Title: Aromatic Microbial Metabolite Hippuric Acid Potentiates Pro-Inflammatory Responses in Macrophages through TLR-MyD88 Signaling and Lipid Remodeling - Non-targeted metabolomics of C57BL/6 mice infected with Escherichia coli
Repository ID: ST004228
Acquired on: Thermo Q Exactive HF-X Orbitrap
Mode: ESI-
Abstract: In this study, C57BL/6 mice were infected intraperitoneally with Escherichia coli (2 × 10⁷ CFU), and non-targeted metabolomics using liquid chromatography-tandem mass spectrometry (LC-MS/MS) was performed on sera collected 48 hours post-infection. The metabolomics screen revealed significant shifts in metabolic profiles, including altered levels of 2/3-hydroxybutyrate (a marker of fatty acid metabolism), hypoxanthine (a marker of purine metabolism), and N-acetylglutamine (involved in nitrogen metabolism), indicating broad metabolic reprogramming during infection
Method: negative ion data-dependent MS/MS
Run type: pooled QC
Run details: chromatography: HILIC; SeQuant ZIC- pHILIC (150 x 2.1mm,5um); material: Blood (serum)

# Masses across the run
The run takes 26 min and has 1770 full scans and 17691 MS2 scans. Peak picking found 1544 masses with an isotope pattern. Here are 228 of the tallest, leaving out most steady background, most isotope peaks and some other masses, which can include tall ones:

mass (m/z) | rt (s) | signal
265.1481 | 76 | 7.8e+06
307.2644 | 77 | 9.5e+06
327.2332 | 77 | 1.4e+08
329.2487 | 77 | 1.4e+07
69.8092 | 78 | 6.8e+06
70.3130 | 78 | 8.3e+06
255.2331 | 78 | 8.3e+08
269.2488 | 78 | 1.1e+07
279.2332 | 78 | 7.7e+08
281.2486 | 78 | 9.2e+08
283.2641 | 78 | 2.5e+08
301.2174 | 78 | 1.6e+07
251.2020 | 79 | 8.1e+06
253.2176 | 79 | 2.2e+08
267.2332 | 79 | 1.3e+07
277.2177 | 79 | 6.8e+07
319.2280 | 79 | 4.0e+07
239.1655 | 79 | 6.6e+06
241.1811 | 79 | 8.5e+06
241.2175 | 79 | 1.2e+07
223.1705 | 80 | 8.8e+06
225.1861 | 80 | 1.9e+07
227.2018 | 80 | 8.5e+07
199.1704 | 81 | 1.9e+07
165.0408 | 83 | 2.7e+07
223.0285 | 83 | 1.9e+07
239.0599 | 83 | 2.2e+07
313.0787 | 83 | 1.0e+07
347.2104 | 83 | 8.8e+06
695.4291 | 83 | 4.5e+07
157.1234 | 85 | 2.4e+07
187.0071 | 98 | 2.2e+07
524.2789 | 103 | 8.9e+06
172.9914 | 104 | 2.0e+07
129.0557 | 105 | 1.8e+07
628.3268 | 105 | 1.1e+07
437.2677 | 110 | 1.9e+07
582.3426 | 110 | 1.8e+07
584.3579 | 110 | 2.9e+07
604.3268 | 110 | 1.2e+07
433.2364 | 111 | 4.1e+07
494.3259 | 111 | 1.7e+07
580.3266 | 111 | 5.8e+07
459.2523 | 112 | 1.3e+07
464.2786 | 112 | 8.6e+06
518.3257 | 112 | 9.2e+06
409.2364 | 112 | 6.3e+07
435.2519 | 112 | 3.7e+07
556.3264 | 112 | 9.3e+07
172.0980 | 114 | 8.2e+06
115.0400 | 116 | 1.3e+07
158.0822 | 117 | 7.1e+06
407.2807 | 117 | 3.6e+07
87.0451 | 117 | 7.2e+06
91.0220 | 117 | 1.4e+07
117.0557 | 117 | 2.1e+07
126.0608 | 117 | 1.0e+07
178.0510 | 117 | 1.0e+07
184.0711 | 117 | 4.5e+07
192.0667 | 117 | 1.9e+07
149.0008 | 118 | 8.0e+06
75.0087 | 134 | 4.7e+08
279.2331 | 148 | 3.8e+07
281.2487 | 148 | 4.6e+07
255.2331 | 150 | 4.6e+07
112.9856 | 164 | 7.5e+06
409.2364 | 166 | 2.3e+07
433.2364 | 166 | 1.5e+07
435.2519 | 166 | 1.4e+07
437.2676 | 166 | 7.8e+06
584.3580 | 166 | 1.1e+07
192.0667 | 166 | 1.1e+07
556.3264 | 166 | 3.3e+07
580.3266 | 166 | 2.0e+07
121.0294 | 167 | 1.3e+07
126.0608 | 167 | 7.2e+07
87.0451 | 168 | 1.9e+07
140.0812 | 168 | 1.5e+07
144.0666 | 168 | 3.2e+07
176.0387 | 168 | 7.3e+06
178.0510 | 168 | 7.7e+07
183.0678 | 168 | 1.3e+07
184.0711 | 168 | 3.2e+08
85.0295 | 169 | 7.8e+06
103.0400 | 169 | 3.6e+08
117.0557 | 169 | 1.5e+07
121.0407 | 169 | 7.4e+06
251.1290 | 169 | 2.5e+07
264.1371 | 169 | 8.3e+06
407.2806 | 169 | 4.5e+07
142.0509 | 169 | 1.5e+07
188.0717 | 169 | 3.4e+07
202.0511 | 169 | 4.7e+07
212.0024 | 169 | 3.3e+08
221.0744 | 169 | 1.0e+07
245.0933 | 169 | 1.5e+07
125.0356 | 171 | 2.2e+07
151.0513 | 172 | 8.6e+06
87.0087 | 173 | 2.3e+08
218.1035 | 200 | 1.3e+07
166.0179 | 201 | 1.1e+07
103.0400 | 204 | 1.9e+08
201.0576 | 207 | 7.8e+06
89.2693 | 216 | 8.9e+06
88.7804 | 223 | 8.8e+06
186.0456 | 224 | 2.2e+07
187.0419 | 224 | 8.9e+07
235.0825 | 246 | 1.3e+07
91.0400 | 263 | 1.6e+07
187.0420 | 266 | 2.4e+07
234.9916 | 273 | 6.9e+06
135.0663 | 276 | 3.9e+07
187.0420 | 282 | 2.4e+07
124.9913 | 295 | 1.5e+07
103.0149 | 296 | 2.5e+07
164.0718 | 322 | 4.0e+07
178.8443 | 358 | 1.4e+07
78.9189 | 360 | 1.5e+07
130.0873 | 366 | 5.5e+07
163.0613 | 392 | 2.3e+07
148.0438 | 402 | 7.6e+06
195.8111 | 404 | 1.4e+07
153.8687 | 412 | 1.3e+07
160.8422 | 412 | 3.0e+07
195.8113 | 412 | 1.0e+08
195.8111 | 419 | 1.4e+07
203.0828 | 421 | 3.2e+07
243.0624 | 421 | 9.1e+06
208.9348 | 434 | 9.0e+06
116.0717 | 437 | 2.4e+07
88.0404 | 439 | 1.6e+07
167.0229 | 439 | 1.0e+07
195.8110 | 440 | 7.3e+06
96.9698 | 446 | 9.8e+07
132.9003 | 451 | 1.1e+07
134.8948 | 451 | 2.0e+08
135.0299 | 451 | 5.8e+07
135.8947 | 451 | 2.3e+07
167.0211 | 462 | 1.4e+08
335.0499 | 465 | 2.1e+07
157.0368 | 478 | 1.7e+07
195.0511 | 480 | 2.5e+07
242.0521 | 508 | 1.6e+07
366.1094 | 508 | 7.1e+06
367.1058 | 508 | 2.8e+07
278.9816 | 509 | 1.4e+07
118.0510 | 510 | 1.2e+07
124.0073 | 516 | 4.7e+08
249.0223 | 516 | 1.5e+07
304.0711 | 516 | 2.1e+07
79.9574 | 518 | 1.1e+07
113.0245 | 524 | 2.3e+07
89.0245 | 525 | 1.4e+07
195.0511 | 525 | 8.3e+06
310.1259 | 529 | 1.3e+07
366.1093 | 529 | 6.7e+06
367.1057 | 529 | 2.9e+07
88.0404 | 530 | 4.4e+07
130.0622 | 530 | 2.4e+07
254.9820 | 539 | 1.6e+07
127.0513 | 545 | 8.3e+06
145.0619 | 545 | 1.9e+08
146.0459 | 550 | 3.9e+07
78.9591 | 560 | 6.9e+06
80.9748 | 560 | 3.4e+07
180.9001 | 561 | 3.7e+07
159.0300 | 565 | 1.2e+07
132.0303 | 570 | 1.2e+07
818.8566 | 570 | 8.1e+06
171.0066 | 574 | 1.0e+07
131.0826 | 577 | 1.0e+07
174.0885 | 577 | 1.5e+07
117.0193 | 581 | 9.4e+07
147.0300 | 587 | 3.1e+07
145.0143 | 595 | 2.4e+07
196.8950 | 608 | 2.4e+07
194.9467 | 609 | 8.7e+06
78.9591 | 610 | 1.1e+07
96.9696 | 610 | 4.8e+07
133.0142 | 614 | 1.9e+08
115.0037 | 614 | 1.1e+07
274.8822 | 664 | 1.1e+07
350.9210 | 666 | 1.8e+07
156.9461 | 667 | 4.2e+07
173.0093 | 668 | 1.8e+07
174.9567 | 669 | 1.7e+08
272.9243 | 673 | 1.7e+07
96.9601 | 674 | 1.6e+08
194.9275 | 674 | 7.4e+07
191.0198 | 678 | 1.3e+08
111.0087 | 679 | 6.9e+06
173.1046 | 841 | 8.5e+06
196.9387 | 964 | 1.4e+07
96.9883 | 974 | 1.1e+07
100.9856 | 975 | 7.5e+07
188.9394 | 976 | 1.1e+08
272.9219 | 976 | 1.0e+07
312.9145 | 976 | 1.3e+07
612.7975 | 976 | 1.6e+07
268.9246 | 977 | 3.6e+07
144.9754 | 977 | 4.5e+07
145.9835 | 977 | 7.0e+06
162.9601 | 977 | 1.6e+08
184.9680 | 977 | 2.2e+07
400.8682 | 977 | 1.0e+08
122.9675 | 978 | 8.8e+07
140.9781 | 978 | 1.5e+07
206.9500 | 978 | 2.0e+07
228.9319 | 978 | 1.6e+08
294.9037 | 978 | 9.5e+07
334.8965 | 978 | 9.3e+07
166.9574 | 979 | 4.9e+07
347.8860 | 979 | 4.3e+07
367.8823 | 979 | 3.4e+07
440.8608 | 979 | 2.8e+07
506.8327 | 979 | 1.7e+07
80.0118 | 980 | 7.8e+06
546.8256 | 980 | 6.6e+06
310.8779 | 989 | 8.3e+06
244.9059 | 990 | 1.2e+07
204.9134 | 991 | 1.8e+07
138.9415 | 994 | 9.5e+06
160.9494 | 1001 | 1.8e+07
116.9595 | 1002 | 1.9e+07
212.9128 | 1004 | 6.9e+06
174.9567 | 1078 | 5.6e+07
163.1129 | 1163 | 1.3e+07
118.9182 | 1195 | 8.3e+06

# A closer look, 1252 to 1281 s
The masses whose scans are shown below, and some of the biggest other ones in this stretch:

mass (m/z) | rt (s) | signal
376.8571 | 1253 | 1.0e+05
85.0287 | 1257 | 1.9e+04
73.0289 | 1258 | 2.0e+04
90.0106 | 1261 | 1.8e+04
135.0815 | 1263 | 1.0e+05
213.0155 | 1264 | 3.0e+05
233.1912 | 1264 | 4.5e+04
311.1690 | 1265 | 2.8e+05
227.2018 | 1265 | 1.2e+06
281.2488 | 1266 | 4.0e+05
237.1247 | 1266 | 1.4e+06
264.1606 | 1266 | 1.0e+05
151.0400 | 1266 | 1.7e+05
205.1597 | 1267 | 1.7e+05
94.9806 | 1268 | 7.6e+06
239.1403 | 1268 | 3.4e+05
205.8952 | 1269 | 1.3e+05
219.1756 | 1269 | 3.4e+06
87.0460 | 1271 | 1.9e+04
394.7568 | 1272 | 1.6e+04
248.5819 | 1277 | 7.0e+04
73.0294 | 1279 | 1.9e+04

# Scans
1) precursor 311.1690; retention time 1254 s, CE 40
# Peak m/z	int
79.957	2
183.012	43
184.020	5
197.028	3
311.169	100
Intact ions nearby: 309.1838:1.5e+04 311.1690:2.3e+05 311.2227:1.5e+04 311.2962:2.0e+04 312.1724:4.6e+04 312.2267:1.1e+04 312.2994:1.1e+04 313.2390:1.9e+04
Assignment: C17H27O3S-; most likely C17H28O3S as [M-H]-. No structure assigned. Class: Benzene and substituted derivatives.
Annotated peaks: 311.169 C17H27O3S- precursor; 197.028 C9H9O3S-; 184.020 C8H8O3S-•; 183.012 C8H7O3S-
Possible structures for C17H28O3S [M-H]- (probability): 0.13 4-undecan-3-ylbenzenesulfonic acid, CCCCCCCCC(CC)c1ccc(S(=O)(=O)O)cc1; 0.11 4-undecan-6-ylbenzenesulfonic acid, CCCCCC(CCCCC)c1ccc(S(=O)(=O)O)cc1; 0.07 C11-LAS, CCCCCCC(CCCC)c1ccc(S(=O)(=O)O)cc1; 0.07 4-undecan-2-ylbenzenesulfonic acid, CCCCCCCCCC(C)c1ccc(S(=O)(=O)O)cc1; 0.62 something else

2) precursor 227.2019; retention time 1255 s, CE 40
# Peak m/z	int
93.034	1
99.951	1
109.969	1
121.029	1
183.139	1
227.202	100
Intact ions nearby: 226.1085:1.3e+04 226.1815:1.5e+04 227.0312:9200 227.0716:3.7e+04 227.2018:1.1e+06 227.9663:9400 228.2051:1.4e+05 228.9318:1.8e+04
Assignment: C14H27O2-; most likely C14H28O2 as [M-H]-. No structure assigned.

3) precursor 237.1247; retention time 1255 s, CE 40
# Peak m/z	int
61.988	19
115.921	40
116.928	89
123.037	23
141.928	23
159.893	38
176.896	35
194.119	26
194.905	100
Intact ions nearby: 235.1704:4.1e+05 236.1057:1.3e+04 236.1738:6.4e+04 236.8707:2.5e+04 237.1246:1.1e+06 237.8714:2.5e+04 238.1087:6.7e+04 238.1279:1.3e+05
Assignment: Composition C12H17N2O3-; not identified further. Much of the strong signal is not assigned to this ion.

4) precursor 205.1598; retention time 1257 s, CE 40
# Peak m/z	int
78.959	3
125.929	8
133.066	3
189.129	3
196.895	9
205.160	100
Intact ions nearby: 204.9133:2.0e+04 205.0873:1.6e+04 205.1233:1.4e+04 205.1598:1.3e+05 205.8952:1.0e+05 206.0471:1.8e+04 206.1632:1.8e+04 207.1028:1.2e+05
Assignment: C14H21O-; most likely C14H22O as [M-H]-. No structure assigned.

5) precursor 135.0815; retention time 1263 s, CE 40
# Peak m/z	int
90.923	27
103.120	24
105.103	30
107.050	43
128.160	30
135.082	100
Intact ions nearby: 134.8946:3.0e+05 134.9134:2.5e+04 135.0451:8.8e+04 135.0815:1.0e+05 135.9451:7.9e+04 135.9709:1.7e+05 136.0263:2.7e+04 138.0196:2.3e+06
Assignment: C9H11O-; most likely C9H12O as [M-H]-. No structure assigned. The spectrum may be mixed.

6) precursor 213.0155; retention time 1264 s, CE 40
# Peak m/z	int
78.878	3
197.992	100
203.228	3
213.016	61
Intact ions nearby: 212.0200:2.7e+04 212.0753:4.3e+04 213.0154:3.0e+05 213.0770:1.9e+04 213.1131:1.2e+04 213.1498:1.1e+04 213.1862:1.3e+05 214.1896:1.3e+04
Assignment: C7H5N2O6-; most likely C7H6N2O6 as [M-H]-. No structure assigned.
Possible structures for C7H6N2O6 [M-H]- (probability): 0.07 2-Methoxy-4,6-dinitrophenol, COc1cc([N+](=O)[O-])cc([N+](=O)[O-])c1O; 0.07 COc1cc([N+](=O)[O-])c(O)cc1[N+](=O)[O-] (in silico); 0.04 3,5-dinitroguaiacol, COc1c(O)cc([N+](=O)[O-])cc1[N+](=O)[O-]; 0.82 something else

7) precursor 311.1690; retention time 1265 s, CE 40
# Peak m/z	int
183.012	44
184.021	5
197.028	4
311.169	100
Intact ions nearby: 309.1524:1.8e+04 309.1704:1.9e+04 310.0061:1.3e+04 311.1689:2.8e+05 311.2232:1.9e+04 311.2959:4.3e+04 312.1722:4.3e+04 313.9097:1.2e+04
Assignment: C17H27O3S-; most likely C17H28O3S as [M-H]-. No structure assigned. Class: Benzene and substituted derivatives.
Annotated peaks: 311.169 C17H27O3S- precursor; 197.028 C9H9O3S-; 184.021 C8H8O3S-•; 183.012 C8H7O3S-
Possible structures for C17H28O3S [M-H]- (probability): 0.13 4-undecan-3-ylbenzenesulfonic acid, CCCCCCCCC(CC)c1ccc(S(=O)(=O)O)cc1; 0.11 4-undecan-6-ylbenzenesulfonic acid, CCCCCC(CCCCC)c1ccc(S(=O)(=O)O)cc1; 0.07 C11-LAS, CCCCCCC(CCCC)c1ccc(S(=O)(=O)O)cc1; 0.07 4-undecan-2-ylbenzenesulfonic acid, CCCCCCCCCC(C)c1ccc(S(=O)(=O)O)cc1; 0.62 something else

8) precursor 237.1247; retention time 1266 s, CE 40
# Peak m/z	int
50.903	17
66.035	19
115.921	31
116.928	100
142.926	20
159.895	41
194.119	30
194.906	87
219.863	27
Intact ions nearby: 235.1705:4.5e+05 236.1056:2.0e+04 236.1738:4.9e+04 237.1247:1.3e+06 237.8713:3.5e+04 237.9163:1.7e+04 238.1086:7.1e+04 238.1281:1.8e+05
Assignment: C12H17N2O3-; most likely C12H18N2O3 as [M-H]-. No structure assigned. Much of the strong signal is not assigned to this ion.

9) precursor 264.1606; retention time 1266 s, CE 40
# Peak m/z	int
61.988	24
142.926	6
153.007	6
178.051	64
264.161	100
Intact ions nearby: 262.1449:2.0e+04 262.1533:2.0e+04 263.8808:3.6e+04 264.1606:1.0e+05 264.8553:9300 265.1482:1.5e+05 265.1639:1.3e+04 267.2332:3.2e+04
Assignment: Ion formula probably C15H22NO3-.
Annotated peaks: 264.161 C15H22NO3- precursor; 178.051 C9H8NO3-

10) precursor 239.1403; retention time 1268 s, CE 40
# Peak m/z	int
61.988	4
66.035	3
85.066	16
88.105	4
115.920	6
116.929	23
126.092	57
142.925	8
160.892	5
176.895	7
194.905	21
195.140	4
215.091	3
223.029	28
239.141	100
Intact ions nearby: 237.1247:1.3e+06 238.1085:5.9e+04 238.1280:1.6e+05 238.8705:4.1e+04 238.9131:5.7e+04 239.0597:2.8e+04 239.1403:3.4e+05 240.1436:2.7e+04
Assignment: Ion formula probably C12H19N2O3-.

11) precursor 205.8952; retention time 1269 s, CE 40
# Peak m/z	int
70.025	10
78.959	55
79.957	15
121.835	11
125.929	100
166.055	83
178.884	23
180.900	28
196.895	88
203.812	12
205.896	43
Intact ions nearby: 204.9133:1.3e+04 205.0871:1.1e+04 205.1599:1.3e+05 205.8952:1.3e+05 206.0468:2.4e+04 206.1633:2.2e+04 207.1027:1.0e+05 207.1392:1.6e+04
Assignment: Reads as inorganic or metal-containing ion.

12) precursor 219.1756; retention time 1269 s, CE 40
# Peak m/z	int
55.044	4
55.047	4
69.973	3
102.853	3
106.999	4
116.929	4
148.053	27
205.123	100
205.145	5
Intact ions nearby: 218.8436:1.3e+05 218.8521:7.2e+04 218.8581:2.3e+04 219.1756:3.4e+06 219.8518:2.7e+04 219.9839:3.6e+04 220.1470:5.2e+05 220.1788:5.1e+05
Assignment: Ion formula probably C15H23O-. Much of the strong signal is not assigned to this ion.

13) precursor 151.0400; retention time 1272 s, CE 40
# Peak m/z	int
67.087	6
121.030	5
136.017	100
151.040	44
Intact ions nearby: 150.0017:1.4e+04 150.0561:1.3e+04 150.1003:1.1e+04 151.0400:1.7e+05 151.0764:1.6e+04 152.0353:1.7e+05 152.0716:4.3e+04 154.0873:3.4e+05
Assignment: C8H7O3-; most likely C8H8O3 as [M-H]-. No structure assigned.
Annotated peaks: 151.040 C8H7O3- precursor; 136.017 C7H4O3-•; 121.030 C7H5O2-
Possible structures for C8H8O3 [M-H]- (probability): 0.37 Vanillin, COc1cc(C=O)ccc1O; 0.11 Methyl salicylate, COC(=O)c1ccccc1O; 0.04 2-hydroxy-4-methoxybenzaldehyde, COc1ccc(C=O)c(O)c1; 0.48 something else

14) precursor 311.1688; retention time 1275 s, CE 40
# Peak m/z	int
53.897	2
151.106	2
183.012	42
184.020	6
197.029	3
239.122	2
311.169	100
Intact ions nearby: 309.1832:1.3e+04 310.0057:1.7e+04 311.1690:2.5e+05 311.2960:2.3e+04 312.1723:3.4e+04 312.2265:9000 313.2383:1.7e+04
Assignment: C17H27O3S-; most likely C17H28O3S as [M-H]-. No structure assigned. Class: Benzene and substituted derivatives.
Annotated peaks: 311.169 C17H27O3S- precursor; 197.029 C9H9O3S-; 184.020 C8H8O3S-•; 183.012 C8H7O3S-
Possible structures for C17H28O3S [M-H]- (probability): 0.13 4-undecan-3-ylbenzenesulfonic acid, CCCCCCCCC(CC)c1ccc(S(=O)(=O)O)cc1; 0.11 4-undecan-6-ylbenzenesulfonic acid, CCCCCC(CCCCC)c1ccc(S(=O)(=O)O)cc1; 0.07 C11-LAS, CCCCCCC(CCCC)c1ccc(S(=O)(=O)O)cc1; 0.07 4-undecan-2-ylbenzenesulfonic acid, CCCCCCCCCC(C)c1ccc(S(=O)(=O)O)cc1; 0.62 something else

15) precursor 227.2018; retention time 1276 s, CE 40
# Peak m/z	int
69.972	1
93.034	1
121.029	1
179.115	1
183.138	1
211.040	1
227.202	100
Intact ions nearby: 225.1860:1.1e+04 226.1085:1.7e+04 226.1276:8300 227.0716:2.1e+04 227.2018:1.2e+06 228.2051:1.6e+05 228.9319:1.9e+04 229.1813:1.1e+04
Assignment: Composition C14H27O2-; not identified further. A better scan would help confirm this.

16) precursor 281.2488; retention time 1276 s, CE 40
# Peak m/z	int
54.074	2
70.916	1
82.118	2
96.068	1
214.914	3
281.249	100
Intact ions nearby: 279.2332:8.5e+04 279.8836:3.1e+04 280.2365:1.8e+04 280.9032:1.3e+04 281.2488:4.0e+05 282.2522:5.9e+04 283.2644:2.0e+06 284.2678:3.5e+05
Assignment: Ion formula probably C18H33O2-.

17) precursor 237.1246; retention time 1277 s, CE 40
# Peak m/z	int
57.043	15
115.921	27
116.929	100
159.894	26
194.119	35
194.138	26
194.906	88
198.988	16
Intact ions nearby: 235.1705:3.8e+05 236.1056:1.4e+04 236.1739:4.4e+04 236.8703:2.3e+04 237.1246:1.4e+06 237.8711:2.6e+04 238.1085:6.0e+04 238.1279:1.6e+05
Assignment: C12H17N2O3-; most likely C12H18N2O3 as [M-H]-. No structure assigned. Much of the strong signal is not assigned to this ion.

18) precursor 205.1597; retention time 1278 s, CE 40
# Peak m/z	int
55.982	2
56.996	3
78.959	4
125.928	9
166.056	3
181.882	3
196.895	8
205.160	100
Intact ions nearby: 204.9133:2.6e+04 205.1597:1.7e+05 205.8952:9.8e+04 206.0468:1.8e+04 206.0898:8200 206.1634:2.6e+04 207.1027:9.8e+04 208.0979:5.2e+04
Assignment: Ion formula probably C14H21O-. The call may need more than this one scan.

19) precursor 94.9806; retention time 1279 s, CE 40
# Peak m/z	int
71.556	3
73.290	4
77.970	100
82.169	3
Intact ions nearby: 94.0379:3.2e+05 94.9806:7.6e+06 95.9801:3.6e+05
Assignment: Reads as inorganic or metal-containing ion. A better scan would help confirm this.

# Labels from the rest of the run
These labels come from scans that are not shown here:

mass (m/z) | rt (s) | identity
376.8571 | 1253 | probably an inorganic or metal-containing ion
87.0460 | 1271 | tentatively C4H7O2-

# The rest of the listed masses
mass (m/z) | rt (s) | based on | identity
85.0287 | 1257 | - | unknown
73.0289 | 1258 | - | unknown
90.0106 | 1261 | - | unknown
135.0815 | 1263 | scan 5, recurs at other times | probably C9H12O [M-H]- (the spectrum may be mixed) (perhaps background, or a peak's tail)
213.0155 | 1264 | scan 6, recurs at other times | probably C7H6N2O6 [M-H]- (perhaps background, or a peak's tail)
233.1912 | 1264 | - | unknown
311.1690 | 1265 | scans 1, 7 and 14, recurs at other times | probably C17H28O3S [M-H]- (perhaps background, or a peak's tail)
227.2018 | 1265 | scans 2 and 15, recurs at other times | probably C14H28O2 [M-H]- (perhaps background, or a peak's tail)
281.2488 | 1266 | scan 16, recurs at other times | tentatively C18H33O2- (perhaps background, or a peak's tail)
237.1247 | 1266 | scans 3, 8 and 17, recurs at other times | probably C12H18N2O3 [M-H]- (the spectrum may be mixed) (perhaps background, or a peak's tail)
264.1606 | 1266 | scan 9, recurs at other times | tentatively C15H22NO3- (perhaps background, or a peak's tail)
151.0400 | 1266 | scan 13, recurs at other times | probably C8H8O3 [M-H]- (perhaps background, or a peak's tail)
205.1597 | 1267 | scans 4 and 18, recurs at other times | probably C14H22O [M-H]- (perhaps background, or a peak's tail)
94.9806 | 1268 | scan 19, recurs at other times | probably an inorganic or metal-containing ion (perhaps background, or a peak's tail)
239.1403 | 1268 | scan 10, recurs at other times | tentatively C12H19N2O3- (perhaps background, or a peak's tail)
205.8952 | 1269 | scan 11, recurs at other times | probably an inorganic or metal-containing ion (perhaps background, or a peak's tail)
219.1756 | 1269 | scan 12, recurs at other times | tentatively C15H23O- (the spectrum may be mixed) (perhaps background, or a peak's tail)
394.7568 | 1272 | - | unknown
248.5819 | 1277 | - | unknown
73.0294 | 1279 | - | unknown